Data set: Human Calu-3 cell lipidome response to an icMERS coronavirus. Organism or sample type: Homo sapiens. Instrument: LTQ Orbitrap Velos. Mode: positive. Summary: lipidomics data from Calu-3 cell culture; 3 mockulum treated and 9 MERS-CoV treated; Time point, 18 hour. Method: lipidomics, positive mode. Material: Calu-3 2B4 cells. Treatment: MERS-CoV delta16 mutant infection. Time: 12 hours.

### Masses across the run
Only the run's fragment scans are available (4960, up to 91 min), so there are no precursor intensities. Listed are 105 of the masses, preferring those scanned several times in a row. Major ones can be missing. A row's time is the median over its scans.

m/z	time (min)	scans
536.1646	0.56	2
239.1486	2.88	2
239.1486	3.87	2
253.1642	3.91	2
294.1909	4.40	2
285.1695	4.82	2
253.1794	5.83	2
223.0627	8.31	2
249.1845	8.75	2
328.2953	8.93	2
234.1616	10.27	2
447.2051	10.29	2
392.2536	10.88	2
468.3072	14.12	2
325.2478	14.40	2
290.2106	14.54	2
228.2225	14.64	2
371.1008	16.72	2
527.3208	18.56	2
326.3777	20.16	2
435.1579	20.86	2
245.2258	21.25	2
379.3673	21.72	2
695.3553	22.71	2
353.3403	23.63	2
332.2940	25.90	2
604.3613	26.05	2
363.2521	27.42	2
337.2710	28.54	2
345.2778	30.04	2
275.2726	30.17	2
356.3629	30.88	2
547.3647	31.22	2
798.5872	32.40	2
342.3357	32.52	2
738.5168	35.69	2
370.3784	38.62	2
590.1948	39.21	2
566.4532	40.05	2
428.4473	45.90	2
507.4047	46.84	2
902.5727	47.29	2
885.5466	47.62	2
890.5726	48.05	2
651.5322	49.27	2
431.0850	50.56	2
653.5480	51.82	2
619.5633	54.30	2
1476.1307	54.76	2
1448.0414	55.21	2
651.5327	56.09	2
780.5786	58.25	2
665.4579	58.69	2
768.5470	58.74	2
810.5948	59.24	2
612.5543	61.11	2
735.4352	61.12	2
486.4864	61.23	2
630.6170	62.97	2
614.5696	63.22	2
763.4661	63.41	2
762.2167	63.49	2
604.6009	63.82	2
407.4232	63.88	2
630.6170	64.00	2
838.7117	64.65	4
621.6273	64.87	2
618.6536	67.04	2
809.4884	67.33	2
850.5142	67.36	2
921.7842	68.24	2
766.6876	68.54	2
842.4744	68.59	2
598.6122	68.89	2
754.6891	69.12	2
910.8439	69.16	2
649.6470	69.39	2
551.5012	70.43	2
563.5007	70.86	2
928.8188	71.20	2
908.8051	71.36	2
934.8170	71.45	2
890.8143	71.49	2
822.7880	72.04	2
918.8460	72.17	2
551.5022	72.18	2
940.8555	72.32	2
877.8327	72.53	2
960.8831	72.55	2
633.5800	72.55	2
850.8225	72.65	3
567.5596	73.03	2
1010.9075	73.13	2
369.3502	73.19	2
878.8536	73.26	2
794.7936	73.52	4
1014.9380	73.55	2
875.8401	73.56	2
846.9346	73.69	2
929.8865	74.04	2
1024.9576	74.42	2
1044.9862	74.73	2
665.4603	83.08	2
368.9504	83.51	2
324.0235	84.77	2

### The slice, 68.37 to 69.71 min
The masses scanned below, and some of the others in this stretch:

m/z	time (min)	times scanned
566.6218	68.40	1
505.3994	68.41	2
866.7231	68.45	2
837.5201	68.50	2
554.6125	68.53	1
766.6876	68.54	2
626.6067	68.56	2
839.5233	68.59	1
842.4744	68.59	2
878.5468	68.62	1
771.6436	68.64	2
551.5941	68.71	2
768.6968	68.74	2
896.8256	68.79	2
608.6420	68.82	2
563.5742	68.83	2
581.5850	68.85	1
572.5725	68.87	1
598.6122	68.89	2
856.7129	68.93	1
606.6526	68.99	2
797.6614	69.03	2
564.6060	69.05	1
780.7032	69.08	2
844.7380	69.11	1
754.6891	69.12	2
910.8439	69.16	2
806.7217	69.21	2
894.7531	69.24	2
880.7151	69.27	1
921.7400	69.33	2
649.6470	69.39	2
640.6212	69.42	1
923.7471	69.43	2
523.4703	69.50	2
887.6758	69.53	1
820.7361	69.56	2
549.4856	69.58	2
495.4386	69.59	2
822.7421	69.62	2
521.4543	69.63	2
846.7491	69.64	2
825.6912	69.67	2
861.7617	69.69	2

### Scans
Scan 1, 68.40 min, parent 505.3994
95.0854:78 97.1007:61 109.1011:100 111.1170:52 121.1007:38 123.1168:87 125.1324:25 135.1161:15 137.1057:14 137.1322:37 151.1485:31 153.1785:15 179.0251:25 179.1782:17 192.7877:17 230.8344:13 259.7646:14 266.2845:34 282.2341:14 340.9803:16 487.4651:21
Best ion formula, uncertain: C30H53N2O4+. A better scan would help confirm this.
Peaks: 95.0854 = C7H11+; 97.1007 = C7H13+; 109.1011 = C8H13+; 111.1170 = C8H15+; 121.1007 = C9H13+; 123.1168 = C9H15+; 125.1324 = C9H17+; 135.1161 = C10H15+; 137.1322 = C10H17+; 151.1485 = C11H19+; 266.2845 = C18H36N+; 282.2341 = C21H30+•

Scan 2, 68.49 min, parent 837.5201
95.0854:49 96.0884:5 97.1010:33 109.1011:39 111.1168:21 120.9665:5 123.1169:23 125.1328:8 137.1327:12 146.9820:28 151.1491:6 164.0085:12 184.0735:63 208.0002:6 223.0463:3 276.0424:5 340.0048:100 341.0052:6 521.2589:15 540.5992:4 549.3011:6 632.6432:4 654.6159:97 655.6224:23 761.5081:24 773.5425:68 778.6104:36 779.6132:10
By mass alone: 137.1327 C10H17+, 125.1328 C9H17+, 123.1169 C9H15+, 111.1168 C8H15+, 109.1011 C8H13+, 97.1010 C7H13+, 95.0854 C7H11+.

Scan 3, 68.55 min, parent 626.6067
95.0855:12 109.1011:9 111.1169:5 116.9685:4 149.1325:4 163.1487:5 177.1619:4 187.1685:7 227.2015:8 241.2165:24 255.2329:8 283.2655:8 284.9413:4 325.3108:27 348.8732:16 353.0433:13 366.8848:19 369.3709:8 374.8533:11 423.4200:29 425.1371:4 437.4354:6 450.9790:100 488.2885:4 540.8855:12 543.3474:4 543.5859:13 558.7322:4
The ion is C39H80NO4+. A better scan would help confirm this.

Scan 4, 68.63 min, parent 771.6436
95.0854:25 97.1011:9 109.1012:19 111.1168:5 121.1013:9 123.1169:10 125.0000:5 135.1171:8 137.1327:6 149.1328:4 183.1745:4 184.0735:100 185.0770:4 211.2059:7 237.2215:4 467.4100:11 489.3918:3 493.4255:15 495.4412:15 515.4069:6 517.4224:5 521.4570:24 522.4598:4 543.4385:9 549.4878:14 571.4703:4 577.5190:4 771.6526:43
By mass alone: 137.1327 C10H17+, 135.1171 C10H15+, 123.1169 C9H15+, 121.1013 C9H13+, 111.1168 C8H15+, 109.1012 C8H13+, 97.1011 C7H13+, 95.0854 C7H11+.

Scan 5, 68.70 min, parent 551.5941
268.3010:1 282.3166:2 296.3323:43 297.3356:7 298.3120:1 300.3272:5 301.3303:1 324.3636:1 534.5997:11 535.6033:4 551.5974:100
Best ion formula, uncertain: C37H76NO+. What was isolated is the M+1 isotope of that ion.

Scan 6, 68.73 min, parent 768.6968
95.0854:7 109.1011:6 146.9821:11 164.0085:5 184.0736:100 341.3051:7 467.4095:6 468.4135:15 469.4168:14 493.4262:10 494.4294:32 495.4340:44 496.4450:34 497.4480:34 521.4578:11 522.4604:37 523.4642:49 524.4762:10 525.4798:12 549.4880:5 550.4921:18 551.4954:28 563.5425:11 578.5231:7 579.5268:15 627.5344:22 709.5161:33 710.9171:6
By mass alone: 109.1011 C8H13+, 95.0854 C7H11+.

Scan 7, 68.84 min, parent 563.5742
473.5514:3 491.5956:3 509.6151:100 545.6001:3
Likely inorganic or metal-containing ion. A better scan would help confirm this.

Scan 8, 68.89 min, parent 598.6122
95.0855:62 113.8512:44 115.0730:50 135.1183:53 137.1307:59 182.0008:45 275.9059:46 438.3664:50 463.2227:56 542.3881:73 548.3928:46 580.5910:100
Best ion formula, uncertain: C38H80NO3+. A better scan would help confirm this.

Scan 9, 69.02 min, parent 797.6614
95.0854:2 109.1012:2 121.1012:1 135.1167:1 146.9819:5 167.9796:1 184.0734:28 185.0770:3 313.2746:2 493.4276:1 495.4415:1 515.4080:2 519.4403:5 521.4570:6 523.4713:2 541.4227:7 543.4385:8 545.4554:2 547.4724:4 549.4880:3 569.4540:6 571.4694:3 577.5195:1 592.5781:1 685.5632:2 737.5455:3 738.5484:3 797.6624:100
By mass alone: 109.1012 C8H13+, 95.0854 C7H11+.

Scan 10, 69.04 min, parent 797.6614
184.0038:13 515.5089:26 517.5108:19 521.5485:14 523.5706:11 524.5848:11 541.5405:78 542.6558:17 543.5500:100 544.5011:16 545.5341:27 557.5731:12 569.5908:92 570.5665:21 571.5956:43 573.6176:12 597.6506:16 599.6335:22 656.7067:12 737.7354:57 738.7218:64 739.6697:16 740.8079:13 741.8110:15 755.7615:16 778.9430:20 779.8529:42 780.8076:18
The ion is C49H90NaO6+. A better scan would help confirm this.

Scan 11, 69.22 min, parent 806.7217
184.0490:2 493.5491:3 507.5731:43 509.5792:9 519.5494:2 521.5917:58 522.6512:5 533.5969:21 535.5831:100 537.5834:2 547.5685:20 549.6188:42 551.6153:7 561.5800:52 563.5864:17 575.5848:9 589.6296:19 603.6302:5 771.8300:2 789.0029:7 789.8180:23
Best ion formula, uncertain: C50H96NO6+. A better scan would help confirm this.
Peaks: 535.5831 = C37H75O+; 551.6153 = C38H79O+; 589.6296 = C41H81O+

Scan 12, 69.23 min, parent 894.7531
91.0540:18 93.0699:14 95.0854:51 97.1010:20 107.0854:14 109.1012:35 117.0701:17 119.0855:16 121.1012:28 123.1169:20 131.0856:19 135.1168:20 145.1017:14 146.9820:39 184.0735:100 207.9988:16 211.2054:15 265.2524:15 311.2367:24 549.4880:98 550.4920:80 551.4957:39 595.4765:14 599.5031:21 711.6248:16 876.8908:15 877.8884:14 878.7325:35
Lipid: TG 54:7 (C57H96O6, [M+NH4]+). Sum composition; the individual chains are not resolved.
Peaks: 91.0540 = C7H7+; 93.0699 = C7H9+; 95.0854 = C7H11+; 97.1010 = C7H13+; 107.0854 = C8H11+; 109.1012 = C8H13+; 117.0701 = C9H9+; 119.0855 = C9H11+; 121.1012 = C9H13+; 123.1169 = C9H15+; 131.0856 = C10H11+; 135.1168 = C10H15+; 145.1017 = C11H13+; 211.2054 = C14H27O+; 265.2524 = C18H33O+; 311.2367 = C22H31O+; 549.4880 = C35H65O4+; 599.5031 = C39H67O4+

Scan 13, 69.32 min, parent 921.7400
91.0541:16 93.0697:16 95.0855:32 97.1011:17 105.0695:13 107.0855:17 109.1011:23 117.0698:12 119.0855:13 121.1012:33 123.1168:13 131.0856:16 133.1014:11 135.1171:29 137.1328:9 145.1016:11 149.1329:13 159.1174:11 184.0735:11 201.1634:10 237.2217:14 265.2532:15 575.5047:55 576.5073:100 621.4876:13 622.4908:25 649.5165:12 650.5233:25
By mass alone: 159.1174 C12H15+, 149.1329 C11H17+, 145.1016 C11H13+, 137.1328 C10H17+, 135.1171 C10H15+, 133.1014 C10H13+, 131.0856 C10H11+, 123.1168 C9H15+, 121.1012 C9H13+, 119.0855 C9H11+, 117.0698 C9H9+, 109.1011 C8H13+, 107.0855 C8H11+, 105.0695 C8H9+, 97.1011 C7H13+, 95.0855 C7H11+, 93.0697 C7H9+, 91.0541 C7H7+.

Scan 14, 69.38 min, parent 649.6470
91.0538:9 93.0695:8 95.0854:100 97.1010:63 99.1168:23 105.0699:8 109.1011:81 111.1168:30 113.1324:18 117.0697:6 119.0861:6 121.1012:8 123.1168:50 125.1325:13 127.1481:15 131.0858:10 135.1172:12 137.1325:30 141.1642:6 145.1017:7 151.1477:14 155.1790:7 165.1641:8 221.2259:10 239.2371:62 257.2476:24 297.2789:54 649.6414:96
Candidate ion formulas, none certain: C43H85O3+ 0.88. The first would be C43H84O3 as [M+H]+. If C43H85O3+: assigned product ions: 297.2789 C19H37O2+, 257.2476 C16H33O2+, 239.2371 C16H31O+, 221.2259 C16H29+, 165.1641 C12H21+, 155.1790 C11H23+, 151.1477 C11H19+, 145.1017 C11H13+, 141.1642 C10H21+, 137.1325 C10H17+, 135.1172 C10H15+, 131.0858 C10H11+, 127.1481 C9H19+, 125.1325 C9H17+, 123.1168 C9H15+, 121.1012 C9H13+, 119.0861 C9H11+, 117.0697 C9H9+, 113.1324 C8H17+, 111.1168 C8H15+, 109.1011 C8H13+, 105.0699 C8H9+, 99.1168 C7H15+, 97.1010 C7H13+, 95.0854 C7H11+, 93.0695 C7H9+, 91.0538 C7H7+.

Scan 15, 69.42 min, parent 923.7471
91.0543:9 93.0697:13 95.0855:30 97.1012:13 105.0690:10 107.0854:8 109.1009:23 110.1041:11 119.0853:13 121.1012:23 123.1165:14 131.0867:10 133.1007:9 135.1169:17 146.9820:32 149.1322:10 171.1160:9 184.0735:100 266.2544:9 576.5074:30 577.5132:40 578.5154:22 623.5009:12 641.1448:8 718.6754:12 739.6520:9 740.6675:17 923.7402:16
By mass alone: 149.1322 C11H17+, 135.1169 C10H15+, 133.1007 C10H13+, 123.1165 C9H15+, 121.1012 C9H13+, 119.0853 C9H11+, 109.1009 C8H13+, 107.0854 C8H11+, 97.1012 C7H13+, 95.0855 C7H11+, 93.0697 C7H9+, 91.0543 C7H7+.

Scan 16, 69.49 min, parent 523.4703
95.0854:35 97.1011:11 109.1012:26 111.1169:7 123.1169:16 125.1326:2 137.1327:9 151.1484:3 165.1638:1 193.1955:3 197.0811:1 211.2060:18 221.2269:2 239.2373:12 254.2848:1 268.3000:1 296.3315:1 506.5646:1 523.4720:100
Best ion formula, uncertain: C33H63O4+.
Peaks: 95.0854 = C7H11+; 97.1011 = C7H13+; 109.1012 = C8H13+; 111.1169 = C8H15+; 123.1169 = C9H15+; 125.1326 = C9H17+; 137.1327 = C10H17+; 151.1484 = C11H19+; 193.1955 = C14H25+; 211.2060 = C14H27O+; 221.2269 = C16H29+; 239.2373 = C16H31O+; 523.4720 = C33H63O4+ (precursor)

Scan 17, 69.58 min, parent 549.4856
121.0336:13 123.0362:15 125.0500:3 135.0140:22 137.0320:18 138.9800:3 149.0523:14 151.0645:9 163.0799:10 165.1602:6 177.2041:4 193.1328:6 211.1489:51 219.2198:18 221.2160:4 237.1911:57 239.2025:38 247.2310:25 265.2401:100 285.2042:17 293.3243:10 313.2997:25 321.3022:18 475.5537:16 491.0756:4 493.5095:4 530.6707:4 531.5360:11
The ion is C35H65O4+. A better scan would help confirm this. Much of the strong signal is not assigned to this ion.

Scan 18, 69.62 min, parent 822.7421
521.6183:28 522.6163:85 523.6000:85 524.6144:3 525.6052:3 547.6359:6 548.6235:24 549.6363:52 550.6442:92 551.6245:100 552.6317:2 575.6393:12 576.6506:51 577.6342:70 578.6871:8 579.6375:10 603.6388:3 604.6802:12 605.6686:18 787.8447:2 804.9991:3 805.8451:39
Best ion formula, uncertain: C51H98NO6+. What was isolated is the M+2 isotope of that ion.

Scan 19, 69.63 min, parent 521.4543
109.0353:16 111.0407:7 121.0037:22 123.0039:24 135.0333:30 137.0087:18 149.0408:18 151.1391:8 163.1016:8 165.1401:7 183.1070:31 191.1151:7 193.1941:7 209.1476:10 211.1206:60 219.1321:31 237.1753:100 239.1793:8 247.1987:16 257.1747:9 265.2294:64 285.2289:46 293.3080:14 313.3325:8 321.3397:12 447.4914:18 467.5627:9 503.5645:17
The ion is C33H61O4+. A better scan would help confirm this. Much of the strong signal is not assigned to this ion.

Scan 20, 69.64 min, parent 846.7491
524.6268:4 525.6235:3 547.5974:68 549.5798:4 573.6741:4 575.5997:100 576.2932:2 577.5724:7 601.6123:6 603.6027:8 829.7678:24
Best ion formula, uncertain: C53H100NO6+.

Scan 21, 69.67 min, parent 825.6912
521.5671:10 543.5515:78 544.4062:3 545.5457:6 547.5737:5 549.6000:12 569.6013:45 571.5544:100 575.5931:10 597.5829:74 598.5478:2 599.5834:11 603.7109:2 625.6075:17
The ion is C51H94NaO6+. Likely class: Glycerolipids. A better scan would help confirm this.
Peaks: 521.5671 = C36H73O+; 543.5515 = C38H71O+; 549.6000 = C38H77O+; 597.5829 = C38H77O4+

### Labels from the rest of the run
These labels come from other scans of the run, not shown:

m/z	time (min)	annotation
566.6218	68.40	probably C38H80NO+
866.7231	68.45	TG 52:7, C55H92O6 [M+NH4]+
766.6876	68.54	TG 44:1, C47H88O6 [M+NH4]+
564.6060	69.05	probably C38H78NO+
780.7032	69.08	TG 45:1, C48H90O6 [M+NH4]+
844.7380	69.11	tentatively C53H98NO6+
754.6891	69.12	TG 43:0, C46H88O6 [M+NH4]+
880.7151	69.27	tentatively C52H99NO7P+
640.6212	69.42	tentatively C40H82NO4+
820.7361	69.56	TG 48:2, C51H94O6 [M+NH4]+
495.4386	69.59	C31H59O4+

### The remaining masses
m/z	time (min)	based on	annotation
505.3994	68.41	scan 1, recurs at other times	tentatively C30H53N2O4+ (perhaps background, or a peak's tail)
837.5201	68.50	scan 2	unknown
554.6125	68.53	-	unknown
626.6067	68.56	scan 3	probably C39H80NO4+
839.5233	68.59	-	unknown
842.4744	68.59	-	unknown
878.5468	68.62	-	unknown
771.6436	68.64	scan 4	unknown
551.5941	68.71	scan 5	perhaps an isotope peak of C37H76NO+
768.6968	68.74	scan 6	unknown
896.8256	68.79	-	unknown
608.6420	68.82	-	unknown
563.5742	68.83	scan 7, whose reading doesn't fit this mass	unknown
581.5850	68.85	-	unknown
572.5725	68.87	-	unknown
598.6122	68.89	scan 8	tentatively C38H80NO3+
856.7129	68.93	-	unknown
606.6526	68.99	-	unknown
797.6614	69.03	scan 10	probably C49H90NaO6+
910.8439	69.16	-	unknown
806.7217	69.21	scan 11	tentatively C50H96NO6+
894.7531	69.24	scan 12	TG 54:7, C57H96O6 [M+NH4]+
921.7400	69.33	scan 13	unknown
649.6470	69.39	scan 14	unknown
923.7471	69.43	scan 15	unknown
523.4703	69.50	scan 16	tentatively C33H63O4+
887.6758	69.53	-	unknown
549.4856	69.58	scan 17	probably C35H65O4+ (the spectrum may be mixed)
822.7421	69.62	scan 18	perhaps an isotope peak of C51H98NO6+
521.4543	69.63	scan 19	probably C33H61O4+ (the spectrum may be mixed)
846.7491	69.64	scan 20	tentatively C53H100NO6+
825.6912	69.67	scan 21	probably C51H94NaO6+
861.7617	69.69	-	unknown